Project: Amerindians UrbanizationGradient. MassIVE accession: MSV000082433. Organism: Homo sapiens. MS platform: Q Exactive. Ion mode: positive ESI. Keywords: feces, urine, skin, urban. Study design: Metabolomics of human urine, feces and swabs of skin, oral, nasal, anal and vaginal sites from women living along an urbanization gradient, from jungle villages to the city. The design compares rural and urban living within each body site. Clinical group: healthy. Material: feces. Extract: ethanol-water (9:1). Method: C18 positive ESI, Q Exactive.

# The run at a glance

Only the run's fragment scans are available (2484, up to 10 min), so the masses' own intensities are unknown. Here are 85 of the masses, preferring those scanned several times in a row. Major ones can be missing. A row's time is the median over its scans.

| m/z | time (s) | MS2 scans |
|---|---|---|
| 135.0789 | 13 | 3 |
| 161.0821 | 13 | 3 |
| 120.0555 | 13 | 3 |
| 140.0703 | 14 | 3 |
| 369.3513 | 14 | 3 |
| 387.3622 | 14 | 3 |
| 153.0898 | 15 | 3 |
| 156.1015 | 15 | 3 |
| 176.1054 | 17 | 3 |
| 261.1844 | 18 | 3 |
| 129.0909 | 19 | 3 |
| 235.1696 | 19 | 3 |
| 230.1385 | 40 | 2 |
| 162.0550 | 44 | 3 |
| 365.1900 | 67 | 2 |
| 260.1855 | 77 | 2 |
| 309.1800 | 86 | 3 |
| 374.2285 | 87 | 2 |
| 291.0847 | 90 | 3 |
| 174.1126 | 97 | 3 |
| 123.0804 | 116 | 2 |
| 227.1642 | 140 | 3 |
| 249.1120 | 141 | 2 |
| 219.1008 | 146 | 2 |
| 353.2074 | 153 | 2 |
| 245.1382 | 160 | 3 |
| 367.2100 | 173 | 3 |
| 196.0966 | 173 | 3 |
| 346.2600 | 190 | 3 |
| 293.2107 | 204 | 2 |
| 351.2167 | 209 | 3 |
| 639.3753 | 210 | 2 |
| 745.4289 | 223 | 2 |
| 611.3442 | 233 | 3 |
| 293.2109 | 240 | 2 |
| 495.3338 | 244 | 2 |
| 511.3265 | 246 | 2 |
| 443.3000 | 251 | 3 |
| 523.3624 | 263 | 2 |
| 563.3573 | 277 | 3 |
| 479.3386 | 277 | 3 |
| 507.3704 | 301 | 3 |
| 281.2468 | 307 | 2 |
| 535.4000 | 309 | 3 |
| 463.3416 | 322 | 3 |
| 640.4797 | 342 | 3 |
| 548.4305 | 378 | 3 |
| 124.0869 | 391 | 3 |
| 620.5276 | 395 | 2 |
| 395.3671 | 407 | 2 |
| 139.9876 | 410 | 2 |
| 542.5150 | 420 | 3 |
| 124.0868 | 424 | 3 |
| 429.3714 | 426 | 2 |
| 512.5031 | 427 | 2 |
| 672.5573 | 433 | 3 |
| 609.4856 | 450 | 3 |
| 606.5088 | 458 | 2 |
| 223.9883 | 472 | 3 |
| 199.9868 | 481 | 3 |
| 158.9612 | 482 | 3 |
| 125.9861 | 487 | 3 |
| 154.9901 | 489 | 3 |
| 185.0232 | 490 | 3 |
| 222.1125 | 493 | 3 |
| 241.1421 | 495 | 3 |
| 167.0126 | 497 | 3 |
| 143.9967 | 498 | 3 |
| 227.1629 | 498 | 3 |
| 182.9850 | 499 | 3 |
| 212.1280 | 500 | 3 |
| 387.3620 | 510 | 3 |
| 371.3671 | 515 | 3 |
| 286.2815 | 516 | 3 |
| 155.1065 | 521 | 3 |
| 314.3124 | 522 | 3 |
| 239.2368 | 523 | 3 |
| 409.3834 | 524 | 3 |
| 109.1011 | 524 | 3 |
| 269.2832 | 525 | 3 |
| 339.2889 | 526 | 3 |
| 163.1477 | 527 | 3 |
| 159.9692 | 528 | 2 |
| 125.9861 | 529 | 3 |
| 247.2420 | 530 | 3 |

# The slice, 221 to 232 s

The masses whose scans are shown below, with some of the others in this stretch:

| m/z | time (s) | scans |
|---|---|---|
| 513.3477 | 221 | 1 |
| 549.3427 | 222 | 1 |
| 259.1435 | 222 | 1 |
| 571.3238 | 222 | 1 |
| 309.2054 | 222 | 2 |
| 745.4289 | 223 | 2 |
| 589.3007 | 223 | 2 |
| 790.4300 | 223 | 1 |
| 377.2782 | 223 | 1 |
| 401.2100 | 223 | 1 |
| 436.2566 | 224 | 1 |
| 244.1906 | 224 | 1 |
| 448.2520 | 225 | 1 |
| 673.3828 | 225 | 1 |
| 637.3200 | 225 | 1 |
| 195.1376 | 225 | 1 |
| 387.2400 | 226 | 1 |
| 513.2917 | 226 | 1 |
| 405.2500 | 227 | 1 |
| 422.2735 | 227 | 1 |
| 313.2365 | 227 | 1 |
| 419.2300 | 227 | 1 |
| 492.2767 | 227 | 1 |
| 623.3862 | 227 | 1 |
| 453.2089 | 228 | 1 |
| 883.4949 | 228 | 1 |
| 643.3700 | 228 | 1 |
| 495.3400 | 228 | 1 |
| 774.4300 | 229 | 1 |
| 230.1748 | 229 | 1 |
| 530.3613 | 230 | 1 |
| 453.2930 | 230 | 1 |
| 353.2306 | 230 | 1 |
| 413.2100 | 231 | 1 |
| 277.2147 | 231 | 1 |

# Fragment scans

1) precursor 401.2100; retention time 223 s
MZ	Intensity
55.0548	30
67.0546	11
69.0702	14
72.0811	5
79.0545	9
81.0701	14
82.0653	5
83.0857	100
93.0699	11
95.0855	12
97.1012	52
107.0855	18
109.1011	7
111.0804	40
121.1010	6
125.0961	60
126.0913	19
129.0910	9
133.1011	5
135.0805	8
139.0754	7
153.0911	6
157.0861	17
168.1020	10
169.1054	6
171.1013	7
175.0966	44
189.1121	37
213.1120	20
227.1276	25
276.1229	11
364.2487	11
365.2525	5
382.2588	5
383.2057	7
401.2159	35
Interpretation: Fragments with one fitting formula: 109.1011 C8H13+, 107.0855 C8H11+, 97.1012 C7H13+, 95.0855 C7H11+, 93.0699 C7H9+, 83.0857 C6H11+, 81.0701 C6H9+, 79.0545 C6H7+, 72.0811 C4H10N+, 69.0702 C5H9+, 67.0546 C5H7+, 55.0548 C4H7+. Tentative formulas, best first: C19H33N2O5S+, score 0.19.

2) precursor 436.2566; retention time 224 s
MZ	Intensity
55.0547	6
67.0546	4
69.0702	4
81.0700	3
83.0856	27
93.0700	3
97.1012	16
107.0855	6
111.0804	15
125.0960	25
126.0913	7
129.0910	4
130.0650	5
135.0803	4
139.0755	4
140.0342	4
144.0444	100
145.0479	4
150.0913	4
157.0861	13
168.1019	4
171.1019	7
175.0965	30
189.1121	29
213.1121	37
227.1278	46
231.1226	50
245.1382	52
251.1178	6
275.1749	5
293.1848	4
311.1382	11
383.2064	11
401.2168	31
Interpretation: Fragments with one fitting formula: 107.0855 C8H11+, 97.1012 C7H13+, 83.0856 C6H11+, 55.0547 C4H7+.

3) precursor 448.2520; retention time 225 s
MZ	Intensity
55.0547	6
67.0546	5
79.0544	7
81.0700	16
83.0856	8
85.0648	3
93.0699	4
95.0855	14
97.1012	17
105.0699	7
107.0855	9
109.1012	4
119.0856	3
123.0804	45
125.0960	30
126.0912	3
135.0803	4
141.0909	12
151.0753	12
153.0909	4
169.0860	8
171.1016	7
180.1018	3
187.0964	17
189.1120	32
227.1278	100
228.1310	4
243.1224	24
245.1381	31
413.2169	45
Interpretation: Tentative composition C21H38NO9+.
Peaks: 55.0547: C4H7+; 67.0546: C5H7+; 79.0544: C6H7+; 81.0700: C6H9+; 83.0856: C6H11+; 95.0855: C7H11+; 97.1012: C7H13+; 105.0699: C8H9+; 107.0855: C8H11+; 123.0804: C8H11O+; 125.0960: C8H13O+; 135.0803: C9H11O+; 141.0909: C8H13O2+; 151.0753: C9H11O2+; 153.0909: C9H13O2+; 169.0860: C9H13O3+; 171.1016: C9H15O3+; 187.0964: C9H15O4+; 189.1120: C9H17O4+; 227.1278: C12H19O4+; 243.1224: C12H19O5+; 245.1381: C12H21O5+; 413.2169: C21H33O8+ loss of H2O + NH3

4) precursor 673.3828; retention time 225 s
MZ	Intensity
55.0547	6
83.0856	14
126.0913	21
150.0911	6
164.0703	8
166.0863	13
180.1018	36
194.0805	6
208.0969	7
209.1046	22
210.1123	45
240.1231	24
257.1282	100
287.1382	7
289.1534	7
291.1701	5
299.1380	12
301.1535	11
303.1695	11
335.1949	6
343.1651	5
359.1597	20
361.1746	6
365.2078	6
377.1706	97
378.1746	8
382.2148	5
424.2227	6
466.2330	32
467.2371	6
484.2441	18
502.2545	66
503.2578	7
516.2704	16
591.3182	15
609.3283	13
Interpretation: Tentative composition C35H53N4O9+. (p = 0.53).
Peaks: 55.0547: C4H7+; 83.0856: C6H11+; 126.0913: C7H12NO+; 150.0911: C9H12NO+; 164.0703: C9H10NO2+; 166.0863: C9H12NO2+; 180.1018: C10H14NO2+; 194.0805: C10H12NO3+; 208.0969: C11H14NO3+; 210.1123: C11H16NO3+; 240.1231: C12H18NO4+; 257.1282: C15H17N2O2+; 287.1382: C16H19N2O3+; 289.1534: C16H21N2O3+; 291.1701: C16H23N2O3+; 299.1380: C17H19N2O3+; 301.1535: C17H21N2O3+; 303.1695: C17H23N2O3+; 343.1651: C19H23N2O4+; 359.1597: C19H23N2O5+; 365.2078: C19H29N2O5+; 377.1706: C19H25N2O6+; 382.2148: C22H28N3O3+; 424.2227: C24H30N3O4+; 466.2330: C26H32N3O5+; 484.2441: C26H34N3O6+; 502.2545: C26H36N3O7+; 591.3182: C33H43N4O6+; 609.3283: C33H45N4O7+

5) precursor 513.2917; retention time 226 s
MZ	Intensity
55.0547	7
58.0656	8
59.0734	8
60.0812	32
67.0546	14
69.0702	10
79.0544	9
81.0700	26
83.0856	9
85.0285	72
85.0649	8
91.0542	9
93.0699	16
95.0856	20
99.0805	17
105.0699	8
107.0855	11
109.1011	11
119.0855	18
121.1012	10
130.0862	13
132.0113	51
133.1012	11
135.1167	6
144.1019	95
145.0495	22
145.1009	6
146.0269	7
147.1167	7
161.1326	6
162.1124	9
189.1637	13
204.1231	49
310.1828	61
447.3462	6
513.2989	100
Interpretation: Fragments with one fitting formula: 161.1326 C12H17+, 147.1167 C11H15+, 145.1009 C11H13+, 119.0855 C9H11+, 109.1011 C8H13+, 107.0855 C8H11+, 105.0699 C8H9+, 95.0856 C7H11+, 93.0699 C7H9+, 91.0542 C7H7+, 85.0285 C4H5O2+, 83.0856 C6H11+, 81.0700 C6H9+, 79.0544 C6H7+, 69.0702 C5H9+, 67.0546 C5H7+, 60.0812 C3H10N+, 58.0656 C3H8N+, 55.0547 C4H7+.

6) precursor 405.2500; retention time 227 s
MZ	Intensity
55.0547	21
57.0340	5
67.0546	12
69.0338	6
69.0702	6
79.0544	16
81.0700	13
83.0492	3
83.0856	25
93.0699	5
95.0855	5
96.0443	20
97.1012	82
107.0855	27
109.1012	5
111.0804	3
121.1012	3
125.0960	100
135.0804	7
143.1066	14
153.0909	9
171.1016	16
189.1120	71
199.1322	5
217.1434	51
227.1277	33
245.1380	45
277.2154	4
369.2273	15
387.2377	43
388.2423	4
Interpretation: Tentative composition C20H37O8+.
Peaks: 55.0547: C4H7+; 57.0340: C3H5O+; 67.0546: C5H7+; 69.0338: C4H5O+; 69.0702: C5H9+; 79.0544: C6H7+; 81.0700: C6H9+; 83.0856: C6H11+; 93.0699: C7H9+; 95.0855: C7H11+; 97.1012: C7H13+; 107.0855: C8H11+; 109.1012: C8H13+; 125.0960: C8H13O+; 135.0804: C9H11O+; 143.1066: C8H15O2+; 153.0909: C9H13O2+; 171.1016: C9H15O3+; 189.1120: C9H17O4+; 199.1322: C11H19O3+; 217.1434: C11H21O4+; 227.1277: C12H19O4+; 245.1380: C12H21O5+; 369.2273: C20H33O6+ loss of 2 H2O; 387.2377: C20H35O7+ loss of H2O

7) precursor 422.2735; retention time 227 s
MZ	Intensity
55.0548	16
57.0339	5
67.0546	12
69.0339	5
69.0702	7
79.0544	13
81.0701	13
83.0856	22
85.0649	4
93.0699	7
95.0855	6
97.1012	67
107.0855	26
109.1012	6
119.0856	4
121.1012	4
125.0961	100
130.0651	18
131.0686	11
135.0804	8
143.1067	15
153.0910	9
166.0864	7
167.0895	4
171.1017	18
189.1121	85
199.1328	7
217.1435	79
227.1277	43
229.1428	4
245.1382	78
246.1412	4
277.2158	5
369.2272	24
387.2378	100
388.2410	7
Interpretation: Tentative composition C20H40NO8+.
Peaks: 55.0548: C4H7+; 57.0339: C3H5O+; 67.0546: C5H7+; 69.0339: C4H5O+; 69.0702: C5H9+; 79.0544: C6H7+; 81.0701: C6H9+; 83.0856: C6H11+; 93.0699: C7H9+; 95.0855: C7H11+; 97.1012: C7H13+; 107.0855: C8H11+; 109.1012: C8H13+; 125.0961: C8H13O+; 135.0804: C9H11O+; 143.1067: C8H15O2+; 153.0910: C9H13O2+; 166.0864: C9H12NO2+; 171.1017: C9H15O3+; 189.1121: C9H17O4+; 199.1328: C11H19O3+; 217.1435: C11H21O4+; 227.1277: C12H19O4+; 229.1428: C12H21O4+; 245.1382: C12H21O5+; 277.2158: C18H29O2+; 369.2272: C20H33O6+ loss of 2 H2O + NH3; 387.2378: C20H35O7+ loss of H2O + NH3

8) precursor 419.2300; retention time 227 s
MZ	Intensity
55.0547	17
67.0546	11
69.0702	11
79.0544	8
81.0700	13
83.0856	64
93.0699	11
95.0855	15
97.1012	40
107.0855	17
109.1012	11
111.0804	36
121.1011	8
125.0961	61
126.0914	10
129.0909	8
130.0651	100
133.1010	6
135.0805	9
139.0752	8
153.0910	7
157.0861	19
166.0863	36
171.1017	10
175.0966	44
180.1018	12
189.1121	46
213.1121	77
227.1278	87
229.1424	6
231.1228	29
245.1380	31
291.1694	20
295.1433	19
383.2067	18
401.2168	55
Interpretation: Composition C20H35O9+; not identified further. (p = 1.00). Class: Glycerolipids.
Peaks: 55.0547: C4H7+; 67.0546: C5H7+; 69.0702: C5H9+; 79.0544: C6H7+; 81.0700: C6H9+; 83.0856: C6H11+; 93.0699: C7H9+; 95.0855: C7H11+; 97.1012: C7H13+; 107.0855: C8H11+; 109.1012: C8H13+; 111.0804: C7H11O+; 125.0961: C8H13O+; 129.0909: C7H13O2+; 135.0805: C9H11O+; 139.0752: C8H11O2+; 153.0910: C9H13O2+; 157.0861: C8H13O3+; 171.1017: C9H15O3+; 175.0966: C8H15O4+; 189.1121: C9H17O4+; 213.1121: C11H17O4+; 227.1278: C12H19O4+; 229.1424: C12H21O4+; 231.1228: C11H19O5+; 245.1380: C12H21O5+; 383.2067: C20H31O7+ loss of 2 H2O; 401.2168: C20H33O8+ loss of H2O

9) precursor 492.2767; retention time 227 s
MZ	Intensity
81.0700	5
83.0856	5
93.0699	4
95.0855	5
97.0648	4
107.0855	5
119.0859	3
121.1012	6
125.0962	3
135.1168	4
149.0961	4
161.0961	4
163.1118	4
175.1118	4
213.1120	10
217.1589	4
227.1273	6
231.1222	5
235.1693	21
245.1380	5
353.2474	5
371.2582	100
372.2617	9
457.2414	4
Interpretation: Tentative composition C23H42NO10+. This scan alone may not settle the call. Much of the strong signal is not assigned to this ion.

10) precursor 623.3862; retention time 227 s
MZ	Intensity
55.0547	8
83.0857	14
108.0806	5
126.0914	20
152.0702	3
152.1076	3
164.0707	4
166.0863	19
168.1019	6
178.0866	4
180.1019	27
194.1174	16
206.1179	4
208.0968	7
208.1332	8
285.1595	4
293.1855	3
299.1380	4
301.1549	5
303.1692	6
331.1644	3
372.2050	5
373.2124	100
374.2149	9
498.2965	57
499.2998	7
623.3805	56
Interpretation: Fragments with one fitting formula: 83.0857 C6H11+, 55.0547 C4H7+.

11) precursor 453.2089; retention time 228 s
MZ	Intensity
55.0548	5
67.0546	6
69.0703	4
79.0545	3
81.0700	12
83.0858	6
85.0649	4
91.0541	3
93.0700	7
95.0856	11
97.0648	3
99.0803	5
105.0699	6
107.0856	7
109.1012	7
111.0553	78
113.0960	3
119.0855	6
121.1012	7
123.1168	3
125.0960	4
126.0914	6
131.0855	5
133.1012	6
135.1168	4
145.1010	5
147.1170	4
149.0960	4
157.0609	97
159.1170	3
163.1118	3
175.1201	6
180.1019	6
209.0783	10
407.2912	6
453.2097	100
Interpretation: Tentative composition C21H34NaO9+.

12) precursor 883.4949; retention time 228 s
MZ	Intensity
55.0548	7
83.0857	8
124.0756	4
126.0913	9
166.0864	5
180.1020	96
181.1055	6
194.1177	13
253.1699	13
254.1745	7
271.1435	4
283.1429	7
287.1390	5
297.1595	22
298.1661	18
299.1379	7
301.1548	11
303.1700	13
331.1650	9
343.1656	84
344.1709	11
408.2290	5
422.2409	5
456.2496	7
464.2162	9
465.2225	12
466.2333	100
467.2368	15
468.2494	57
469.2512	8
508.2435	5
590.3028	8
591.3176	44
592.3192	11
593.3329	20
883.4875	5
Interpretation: Fragments with one fitting formula: 83.0857 C6H11+, 55.0548 C4H7+.

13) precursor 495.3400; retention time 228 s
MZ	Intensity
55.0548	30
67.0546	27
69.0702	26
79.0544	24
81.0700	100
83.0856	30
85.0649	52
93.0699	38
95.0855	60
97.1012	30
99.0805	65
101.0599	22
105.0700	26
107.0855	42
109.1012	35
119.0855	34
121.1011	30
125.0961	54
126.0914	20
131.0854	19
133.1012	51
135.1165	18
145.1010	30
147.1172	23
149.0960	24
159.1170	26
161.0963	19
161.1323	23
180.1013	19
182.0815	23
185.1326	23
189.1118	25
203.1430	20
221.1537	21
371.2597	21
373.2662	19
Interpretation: Fragments with one fitting formula: 161.1323 C12H17+, 159.1170 C12H15+, 147.1172 C11H15+, 145.1010 C11H13+, 131.0854 C10H11+, 119.0855 C9H11+, 109.1012 C8H13+, 107.0855 C8H11+, 105.0700 C8H9+, 97.1012 C7H13+, 95.0855 C7H11+, 93.0699 C7H9+, 83.0856 C6H11+, 81.0700 C6H9+, 79.0544 C6H7+, 69.0702 C5H9+, 67.0546 C5H7+, 55.0548 C4H7+. Tentative formulas, best first: C27H47N2O6+, score 0.11.

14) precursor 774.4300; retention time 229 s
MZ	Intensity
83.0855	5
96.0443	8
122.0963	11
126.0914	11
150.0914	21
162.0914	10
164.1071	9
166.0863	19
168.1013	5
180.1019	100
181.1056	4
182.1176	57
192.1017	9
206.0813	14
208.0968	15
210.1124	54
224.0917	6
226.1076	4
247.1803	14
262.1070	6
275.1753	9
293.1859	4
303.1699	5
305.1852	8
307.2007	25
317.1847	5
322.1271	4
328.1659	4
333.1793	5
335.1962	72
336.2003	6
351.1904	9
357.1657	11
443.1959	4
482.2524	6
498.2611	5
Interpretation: Fragments with one fitting formula: 122.0963 C8H12N+, 83.0855 C6H11+.

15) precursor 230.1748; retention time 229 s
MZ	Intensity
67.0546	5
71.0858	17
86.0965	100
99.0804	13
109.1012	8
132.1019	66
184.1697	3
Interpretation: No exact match. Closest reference: Leu-C7:0, CCCCCCC(=O)NC(CC(C)C)C(=O)O ([M+H]+ 244.1907), shifted by -14.0157 (-CH2). (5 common, 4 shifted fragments) Ion C12H24NO3+, neutral C12H23NO3. Most simply one CH2 fewer (demethylated form or lower homolog), position undetermined.
Peaks: 71.0858: C5H11+; 86.0965: C5H12N+; 99.0804: C6H11O+; 132.1019: C6H14NO2+ loss of C6H10O; 184.1697: C11H22NO+ loss of CH2O2

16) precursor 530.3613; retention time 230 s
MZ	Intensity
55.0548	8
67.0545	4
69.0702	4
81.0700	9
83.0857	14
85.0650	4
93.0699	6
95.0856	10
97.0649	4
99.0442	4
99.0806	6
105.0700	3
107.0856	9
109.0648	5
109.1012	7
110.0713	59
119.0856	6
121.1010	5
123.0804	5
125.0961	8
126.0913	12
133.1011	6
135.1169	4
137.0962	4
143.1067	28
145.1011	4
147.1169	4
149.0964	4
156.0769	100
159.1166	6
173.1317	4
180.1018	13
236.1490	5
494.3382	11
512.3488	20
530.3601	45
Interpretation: Tentative composition C30H48N3O5+. (p = 0.75).
Peaks: 55.0548: C4H7+; 69.0702: C5H9+; 81.0700: C6H9+; 83.0857: C6H11+; 85.0650: C5H9O+; 93.0699: C7H9+; 95.0856: C7H11+; 99.0442: C5H7O2+; 99.0806: C6H11O+; 107.0856: C8H11+; 109.0648: C7H9O+; 109.1012: C8H13+; 110.0713: C5H8N3+; 119.0856: C9H11+; 123.0804: C8H11O+; 125.0961: C8H13O+; 126.0913: C7H12NO+; 143.1067: C8H15O2+; 147.1169: C11H15+; 156.0769: C6H10N3O2+; 159.1166: C12H15+; 180.1018: C10H14NO2+; 236.1490: C10H22NO5+; 494.3382: C30H44N3O3+ loss of 2 H2O; 512.3488: C30H46N3O4+ loss of H2O; 530.3601: precursor
Possible structures for C30H47N3O5 [M+H]+ (probability): His-CDCA, CC(CCC(=O)NC(Cc1cnc[nH]1)C(=O)O)C1CCC2C3C(O)CC4CC(O)CCC4(C)C3CCC12C, p=0.10; none of these, p=0.90

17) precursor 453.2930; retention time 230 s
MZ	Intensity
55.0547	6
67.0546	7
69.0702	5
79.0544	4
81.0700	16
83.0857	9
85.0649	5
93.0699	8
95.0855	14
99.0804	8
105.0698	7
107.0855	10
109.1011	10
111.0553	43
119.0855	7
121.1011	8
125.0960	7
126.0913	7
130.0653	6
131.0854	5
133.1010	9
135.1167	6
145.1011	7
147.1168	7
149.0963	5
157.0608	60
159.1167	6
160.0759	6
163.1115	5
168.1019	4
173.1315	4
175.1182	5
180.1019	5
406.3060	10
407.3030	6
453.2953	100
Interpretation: Tentative composition C24H41N2O6+. This scan alone may not settle the call. (p = 0.57).
Peaks: 55.0547: C4H7+; 67.0546: C5H7+; 69.0702: C5H9+; 79.0544: C6H7+; 81.0700: C6H9+; 83.0857: C6H11+; 85.0649: C5H9O+; 93.0699: C7H9+; 95.0855: C7H11+; 99.0804: C6H11O+; 105.0698: C8H9+; 107.0855: C8H11+; 109.1011: C8H13+; 111.0553: C5H7N2O+; 119.0855: C9H11+; 125.0960: C8H13O+; 126.0913: C7H12NO+; 130.0653: C9H8N+; 131.0854: C10H11+; 145.1011: C11H13+; 147.1168: C11H15+; 149.0963: C10H13O+; 157.0608: C6H9N2O3+; 159.1167: C12H15+; 160.0759: C10H10NO+; 163.1115: C11H15O+; 168.1019: C9H14NO2+; 173.1315: C13H17+; 180.1019: C10H14NO2+; 453.2953: precursor

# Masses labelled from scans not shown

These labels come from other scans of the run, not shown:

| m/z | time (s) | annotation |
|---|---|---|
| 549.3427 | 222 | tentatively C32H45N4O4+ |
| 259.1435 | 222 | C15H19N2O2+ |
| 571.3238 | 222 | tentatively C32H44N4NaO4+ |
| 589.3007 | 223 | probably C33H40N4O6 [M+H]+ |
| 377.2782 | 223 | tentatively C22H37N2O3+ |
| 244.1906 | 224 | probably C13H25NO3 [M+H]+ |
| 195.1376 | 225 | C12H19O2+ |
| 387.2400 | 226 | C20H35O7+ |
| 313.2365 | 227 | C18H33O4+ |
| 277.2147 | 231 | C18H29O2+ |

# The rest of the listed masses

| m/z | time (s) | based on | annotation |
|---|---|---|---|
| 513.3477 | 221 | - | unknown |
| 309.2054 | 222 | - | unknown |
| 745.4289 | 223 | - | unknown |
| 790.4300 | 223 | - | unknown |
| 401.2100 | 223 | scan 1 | unknown |
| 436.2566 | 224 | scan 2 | unknown |
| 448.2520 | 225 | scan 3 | tentatively C21H38NO9+ |
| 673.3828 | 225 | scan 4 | tentatively C35H53N4O9+ |
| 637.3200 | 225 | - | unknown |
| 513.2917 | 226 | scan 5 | unknown |
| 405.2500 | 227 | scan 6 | tentatively C20H37O8+ |
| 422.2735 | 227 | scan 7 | tentatively C20H40NO8+ |
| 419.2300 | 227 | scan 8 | C20H35O9+ |
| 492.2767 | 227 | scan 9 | tentatively C23H42NO10+ (the spectrum may be mixed) |
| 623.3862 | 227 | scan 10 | unknown |
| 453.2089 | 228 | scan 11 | tentatively C21H34NaO9+ |
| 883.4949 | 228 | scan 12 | unknown |
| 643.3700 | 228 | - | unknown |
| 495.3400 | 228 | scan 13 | unknown |
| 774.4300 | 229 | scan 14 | unknown |
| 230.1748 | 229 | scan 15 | probably C12H23NO3 [M+H]+ |
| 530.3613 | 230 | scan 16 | tentatively C30H48N3O5+ |
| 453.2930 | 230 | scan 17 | tentatively C24H41N2O6+ |
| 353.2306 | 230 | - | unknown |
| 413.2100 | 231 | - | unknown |